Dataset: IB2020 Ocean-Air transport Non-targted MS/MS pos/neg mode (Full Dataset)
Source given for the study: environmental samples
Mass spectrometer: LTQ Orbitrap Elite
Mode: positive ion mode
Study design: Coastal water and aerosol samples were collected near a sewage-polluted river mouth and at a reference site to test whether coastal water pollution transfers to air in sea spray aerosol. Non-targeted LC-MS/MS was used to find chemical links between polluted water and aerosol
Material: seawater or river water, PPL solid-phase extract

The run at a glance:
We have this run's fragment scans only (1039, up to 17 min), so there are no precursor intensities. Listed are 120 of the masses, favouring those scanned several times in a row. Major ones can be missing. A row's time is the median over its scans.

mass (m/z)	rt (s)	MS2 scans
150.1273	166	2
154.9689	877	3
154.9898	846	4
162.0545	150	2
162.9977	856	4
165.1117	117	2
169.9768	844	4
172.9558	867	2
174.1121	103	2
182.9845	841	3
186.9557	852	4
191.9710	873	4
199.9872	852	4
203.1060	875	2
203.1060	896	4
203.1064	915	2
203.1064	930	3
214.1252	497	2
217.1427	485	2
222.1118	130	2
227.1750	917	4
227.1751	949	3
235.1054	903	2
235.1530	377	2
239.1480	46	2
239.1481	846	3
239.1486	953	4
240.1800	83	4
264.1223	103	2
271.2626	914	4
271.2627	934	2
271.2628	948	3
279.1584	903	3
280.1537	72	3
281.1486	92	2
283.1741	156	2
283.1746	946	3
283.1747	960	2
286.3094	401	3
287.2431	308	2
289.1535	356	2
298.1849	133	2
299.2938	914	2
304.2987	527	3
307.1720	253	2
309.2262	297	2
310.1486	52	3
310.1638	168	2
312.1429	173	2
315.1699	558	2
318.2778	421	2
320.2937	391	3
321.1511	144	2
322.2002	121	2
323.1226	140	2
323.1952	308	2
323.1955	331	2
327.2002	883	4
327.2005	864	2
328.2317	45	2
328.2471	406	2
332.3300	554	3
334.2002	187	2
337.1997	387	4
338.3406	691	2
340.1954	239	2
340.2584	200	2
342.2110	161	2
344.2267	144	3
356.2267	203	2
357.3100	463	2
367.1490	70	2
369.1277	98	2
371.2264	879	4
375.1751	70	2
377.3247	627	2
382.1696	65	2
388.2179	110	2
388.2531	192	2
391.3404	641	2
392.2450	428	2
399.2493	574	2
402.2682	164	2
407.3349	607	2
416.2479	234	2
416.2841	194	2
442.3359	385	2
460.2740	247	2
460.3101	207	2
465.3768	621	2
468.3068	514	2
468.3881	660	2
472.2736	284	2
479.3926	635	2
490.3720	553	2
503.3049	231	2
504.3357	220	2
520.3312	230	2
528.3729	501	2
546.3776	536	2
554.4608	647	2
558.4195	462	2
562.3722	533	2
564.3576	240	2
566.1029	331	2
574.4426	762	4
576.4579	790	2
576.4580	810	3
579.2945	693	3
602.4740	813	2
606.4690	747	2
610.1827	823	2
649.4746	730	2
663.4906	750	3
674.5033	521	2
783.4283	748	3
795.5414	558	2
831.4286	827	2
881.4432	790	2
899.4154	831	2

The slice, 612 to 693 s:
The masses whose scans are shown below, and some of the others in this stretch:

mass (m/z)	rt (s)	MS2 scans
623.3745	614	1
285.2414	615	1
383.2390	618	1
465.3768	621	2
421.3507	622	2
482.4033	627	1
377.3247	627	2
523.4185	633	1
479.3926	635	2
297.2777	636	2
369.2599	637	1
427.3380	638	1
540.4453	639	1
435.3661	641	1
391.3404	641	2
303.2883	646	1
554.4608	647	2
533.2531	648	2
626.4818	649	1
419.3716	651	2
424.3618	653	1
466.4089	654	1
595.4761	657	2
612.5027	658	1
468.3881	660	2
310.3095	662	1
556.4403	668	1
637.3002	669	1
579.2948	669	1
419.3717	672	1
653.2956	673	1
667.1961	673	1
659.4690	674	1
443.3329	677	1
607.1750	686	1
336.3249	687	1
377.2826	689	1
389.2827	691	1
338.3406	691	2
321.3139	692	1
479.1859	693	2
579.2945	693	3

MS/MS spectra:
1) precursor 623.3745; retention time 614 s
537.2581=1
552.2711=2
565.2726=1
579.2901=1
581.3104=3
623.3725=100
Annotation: Ion formula C32H56NaO10+; adduct and structure open. A better scan would help confirm this.

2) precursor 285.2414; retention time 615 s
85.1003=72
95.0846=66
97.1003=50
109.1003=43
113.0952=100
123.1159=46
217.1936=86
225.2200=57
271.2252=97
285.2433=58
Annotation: C17H33O3+; most likely C17H32O3 as [M+H]+. No structure assigned. (p = 0.86).
Possible structures for C17H32O3 [M+H]+ (probability):
methyl 12-oxohexadecanoate, CCCCC(=O)CCCCCCCCCCC(=O)OC, p=0.10
methyl 11-oxohexadecanoate, CCCCCC(=O)CCCCCCCCCC(=O)OC, p=0.03
not listed, p=0.87
Peak formulas, by exact mass:
85.1003 C6H13+
95.0846 C7H11+
97.1003 C7H13+
109.1003 C8H13+
113.0952 C7H13O+
123.1159 C9H15+
217.1936 C16H25+
225.2200 C15H29O+ (C2H4O2 lost)
271.2252 C16H31O3+ (CH2 lost)
285.2433 precursor

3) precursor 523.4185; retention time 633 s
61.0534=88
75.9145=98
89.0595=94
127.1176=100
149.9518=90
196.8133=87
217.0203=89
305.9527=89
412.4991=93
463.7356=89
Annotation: Best ion formula, uncertain: C28H59O8+. A better scan would help confirm this.

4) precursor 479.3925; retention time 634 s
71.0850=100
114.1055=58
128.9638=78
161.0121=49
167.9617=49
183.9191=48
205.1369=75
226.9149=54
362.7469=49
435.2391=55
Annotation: Ion formula C26H55O7+; adduct and structure open. A better scan would help confirm this.

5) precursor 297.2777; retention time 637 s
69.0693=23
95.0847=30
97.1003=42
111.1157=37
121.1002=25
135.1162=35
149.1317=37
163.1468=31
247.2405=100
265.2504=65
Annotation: C19H37O2+; most likely C19H36O2 as [M+H]+. No structure assigned. (p = 0.82). Likely class: Fatty Acyls.
Peak formulas, by exact mass:
69.0693 C5H9+
95.0847 C7H11+
97.1003 C7H13+
111.1157 C8H15+
121.1002 C9H13+
135.1162 C10H15+
149.1317 C11H17+
163.1468 C12H19+
247.2405 C18H31+
265.2504 C18H33O+ (CH4O lost)

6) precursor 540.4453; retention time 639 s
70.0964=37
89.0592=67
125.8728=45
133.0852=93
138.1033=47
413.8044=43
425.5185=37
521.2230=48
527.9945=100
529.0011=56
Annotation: Best ion formula, uncertain: C28H62NO8+.

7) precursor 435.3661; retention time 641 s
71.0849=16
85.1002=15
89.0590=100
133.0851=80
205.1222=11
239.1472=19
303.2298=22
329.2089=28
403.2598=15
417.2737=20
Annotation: C24H51O6+; most likely C24H50O6 as [M+H]+. No structure assigned. (p = 0.89). Likely class: Organooxygen compounds.
Possible structures for C24H50O6 [M+H]+ (probability):
CCCCCCCCCCCCCCOCCOCCOCCOCCOCCO, p=0.53
not listed, p=0.47
Peak formulas, by exact mass:
71.0849 C5H11+
85.1002 C6H13+
239.1472 C10H23O6+

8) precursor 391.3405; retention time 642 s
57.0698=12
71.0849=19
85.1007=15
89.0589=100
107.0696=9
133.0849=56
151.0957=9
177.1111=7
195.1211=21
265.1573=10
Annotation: [M+H]+ of C22H46O5; a weak lead is 2-[2-[2-(2-tetradecoxyethoxy)ethoxy]ethoxy]ethanol, CCCCCCCCCCCCCCOCCOCCOCCOCCO or something close to it. (p = 0.63). Likely class: Organooxygen compounds.
Peak formulas, by exact mass:
57.0698 C4H9+
71.0849 C5H11+
85.1007 C6H13+
107.0696 C4H11O3+
151.0957 C6H15O4+
195.1211 C8H19O5+

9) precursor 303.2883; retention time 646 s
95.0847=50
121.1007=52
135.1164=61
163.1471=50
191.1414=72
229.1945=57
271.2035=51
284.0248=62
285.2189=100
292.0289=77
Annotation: Ion formula C18H39O3+; adduct and structure open. A better scan would help confirm this.

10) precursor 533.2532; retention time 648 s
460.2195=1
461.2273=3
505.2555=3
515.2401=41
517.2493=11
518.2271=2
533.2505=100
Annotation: Best ion formula, uncertain: C33H33N4O3+. (p = 0.66). Likely class: Tetrapyrroles and derivatives.
Peak formulas, by exact mass:
505.2555 C32H33N4O2+ (CO lost)
515.2401 C33H31N4O2+ (H2O lost)
533.2505 precursor

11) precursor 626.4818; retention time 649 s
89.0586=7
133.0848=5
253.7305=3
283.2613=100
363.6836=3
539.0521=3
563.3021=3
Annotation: [M+NH4]+ of C32H64O10; a weak lead is CCCCCCCCCCCCCCCC(=O)OCCOCCOCCOCCOCCOCCOCCOCCO or something close to it. A better scan would help confirm this. (p = 0.69).
Peak formulas, by exact mass:
89.0586 C4H9O2+
133.0848 C6H13O3+
283.2613 C18H35O2+

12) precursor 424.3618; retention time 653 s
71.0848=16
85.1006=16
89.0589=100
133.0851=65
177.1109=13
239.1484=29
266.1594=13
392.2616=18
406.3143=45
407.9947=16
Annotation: [M+NH4]+ of C22H46O6; a weak lead is Laureth-5, CCCCCCCCCCCCOCCOCCOCCOCCOCCO or something close to it. (p = 0.51). Likely class: Organooxygen compounds.
Peak formulas, by exact mass:
71.0848 C5H11+
85.1006 C6H13+

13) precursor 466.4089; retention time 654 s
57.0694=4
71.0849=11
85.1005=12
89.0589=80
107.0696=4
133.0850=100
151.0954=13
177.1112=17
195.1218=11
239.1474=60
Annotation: [M+NH4]+ of C25H52O6; a weak lead is CCCCCCCCCCCCCCCOCCOCCOCCOCCOCCO or something close to it. (p = 0.51). Likely class: Organooxygen compounds.
Peak formulas, by exact mass:
71.0849 C5H11+
85.1005 C6H13+
107.0696 C4H11O3+
151.0954 C6H15O4+
195.1218 C8H19O5+
239.1474 C10H23O6+

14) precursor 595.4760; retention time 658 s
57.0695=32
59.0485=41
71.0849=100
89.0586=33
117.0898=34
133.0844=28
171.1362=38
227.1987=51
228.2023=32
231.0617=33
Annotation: C32H67O9+; most likely C32H66O9 as [M+H]+. No structure assigned. (p = 0.76). Likely class: Organooxygen compounds. A better scan would help confirm this.
Peak formulas, by exact mass:
57.0695 C4H9+
59.0485 C3H7O+
71.0849 C5H11+
117.0898 C6H13O2+
171.1362 C10H19O2+
227.1987 C14H27O2+

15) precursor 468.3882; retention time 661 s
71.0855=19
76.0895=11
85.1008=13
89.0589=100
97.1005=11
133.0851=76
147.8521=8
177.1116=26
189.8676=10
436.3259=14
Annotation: [M+NH4]+ of C24H50O7; a weak lead is Hexaethylene glycol monododecyl ether, CCCCCCCCCCCCOCCOCCOCCOCCOCCOCCO or something close to it. (p = 0.51).
Possible structures for C24H50O7 [M+NH4]+ (probability):
Hexaethylene glycol monododecyl ether, CCCCCCCCCCCCOCCOCCOCCOCCOCCOCCO, p=0.34
CCCCCCCOCCOCCOCCOCCOCCOCCOCCCCC, p=0.09
CCCCCCOCCOCCOCCOCCOCCOCCOCCCCCC, p=0.03
not listed, p=0.54
Peak formulas, by exact mass:
71.0855 C5H11+
85.1008 C6H13+
97.1005 C7H13+

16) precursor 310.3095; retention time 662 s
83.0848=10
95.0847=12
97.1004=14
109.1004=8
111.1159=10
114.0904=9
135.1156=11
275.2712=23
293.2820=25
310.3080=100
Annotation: C20H40NO+; most likely C20H39NO as [M+H]+. No structure assigned. (p = 0.80).
Peak formulas, by exact mass:
83.0848 C6H11+
95.0847 C7H11+
97.1004 C7H13+
109.1004 C8H13+
111.1159 C8H15+
114.0904 C6H12NO+
135.1156 C10H15+
275.2712 C20H35+ (H2O + NH3 lost)
293.2820 C20H37O+ (NH3 lost)
310.3080 precursor

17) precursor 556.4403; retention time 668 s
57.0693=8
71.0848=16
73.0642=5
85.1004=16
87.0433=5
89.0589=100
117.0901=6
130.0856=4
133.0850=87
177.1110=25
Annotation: [M+NH4]+ of C28H58O9; a weak lead is Octaethylene glycol monododecyl ether, CCCCCCCCCCCCOCCOCCOCCOCCOCCOCCOCCOCCO or something close to it. (p = 0.57). Likely class: Organooxygen compounds.
Peak formulas, by exact mass:
57.0693 C4H9+
71.0848 C5H11+
73.0642 C4H9O+
85.1004 C6H13+
87.0433 C4H7O2+
89.0589 C4H9O2+
117.0901 C6H13O2+
133.0850 C6H13O3+
177.1110 C8H17O4+

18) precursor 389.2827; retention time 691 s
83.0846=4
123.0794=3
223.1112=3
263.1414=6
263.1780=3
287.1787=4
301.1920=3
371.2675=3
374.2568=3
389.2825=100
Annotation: Best ion formula, uncertain: C28H37O+. A better scan would help confirm this. (p = 0.80).
Peak formulas, by exact mass:
83.0846 C6H11+
123.0794 C8H11O+
223.1112 C16H15O+
263.1414 C19H19O+
263.1780 C20H23+
301.1920 C23H25+ (C5H12O lost)
374.2568 C27H34O+•
389.2825 precursor

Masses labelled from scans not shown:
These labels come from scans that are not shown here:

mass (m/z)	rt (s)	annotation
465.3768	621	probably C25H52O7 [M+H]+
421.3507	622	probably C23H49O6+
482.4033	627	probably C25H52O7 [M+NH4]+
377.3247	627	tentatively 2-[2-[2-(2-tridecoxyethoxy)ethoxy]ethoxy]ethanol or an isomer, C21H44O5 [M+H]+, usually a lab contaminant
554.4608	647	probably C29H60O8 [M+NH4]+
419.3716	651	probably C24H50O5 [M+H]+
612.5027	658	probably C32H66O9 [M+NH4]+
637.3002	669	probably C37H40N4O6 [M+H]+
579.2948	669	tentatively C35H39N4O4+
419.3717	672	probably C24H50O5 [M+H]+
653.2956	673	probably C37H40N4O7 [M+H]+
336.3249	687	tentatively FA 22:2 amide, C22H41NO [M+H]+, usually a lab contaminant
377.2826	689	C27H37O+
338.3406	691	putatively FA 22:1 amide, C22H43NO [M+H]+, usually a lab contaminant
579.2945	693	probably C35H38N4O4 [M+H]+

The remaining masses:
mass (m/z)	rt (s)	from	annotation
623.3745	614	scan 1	probably C32H56NaO10+
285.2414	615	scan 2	probably C17H32O3 [M+H]+
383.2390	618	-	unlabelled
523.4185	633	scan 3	tentatively C28H59O8+
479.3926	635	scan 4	probably C26H55O7+
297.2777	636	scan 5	probably C19H36O2 [M+H]+
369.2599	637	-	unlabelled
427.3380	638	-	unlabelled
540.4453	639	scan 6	tentatively C28H62NO8+
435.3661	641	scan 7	probably C24H50O6 [M+H]+
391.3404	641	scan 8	tentatively 2-[2-[2-(2-tetradecoxyethoxy)ethoxy]ethoxy]ethanol or an isomer, C22H46O5 [M+H]+, usually a lab contaminant
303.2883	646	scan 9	probably C18H39O3+
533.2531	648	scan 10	tentatively C33H33N4O3+
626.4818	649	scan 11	tentatively CCCCCCCCCCCCCCCC(=O)OCCOCCOCCOCCOCCOCCOCCOCCO or an isomer, C32H64O10 [M+NH4]+, usually a lab contaminant
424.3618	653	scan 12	tentatively Laureth-5 or an isomer, C22H46O6 [M+NH4]+, usually a lab contaminant
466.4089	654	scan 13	tentatively CCCCCCCCCCCCCCCOCCOCCOCCOCCOCCO or an isomer, C25H52O6 [M+NH4]+, usually a lab contaminant
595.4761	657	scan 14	probably C32H66O9 [M+H]+
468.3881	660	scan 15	tentatively Hexaethylene glycol monododecyl ether or an isomer, C24H50O7 [M+NH4]+, usually a lab contaminant
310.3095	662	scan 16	probably C20H39NO [M+H]+
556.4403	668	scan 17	tentatively Octaethylene glycol monododecyl ether or an isomer, C28H58O9 [M+NH4]+, usually a lab contaminant
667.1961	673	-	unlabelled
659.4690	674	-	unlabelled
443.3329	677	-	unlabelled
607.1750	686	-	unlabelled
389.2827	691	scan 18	tentatively C28H37O+
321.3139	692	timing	probably [M+H-NH3]+ of the molecule that gives 338.3406 (putatively FA 22:1 amide), usually a lab contaminant
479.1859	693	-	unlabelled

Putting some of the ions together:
- At 691 s, 2 masses probably come from one molecule, putatively FA 22:1 amide (C22H43NO), usually a lab contaminant: 338.3406 [M+H]+ and 321.3139 [M+H-NH3]+.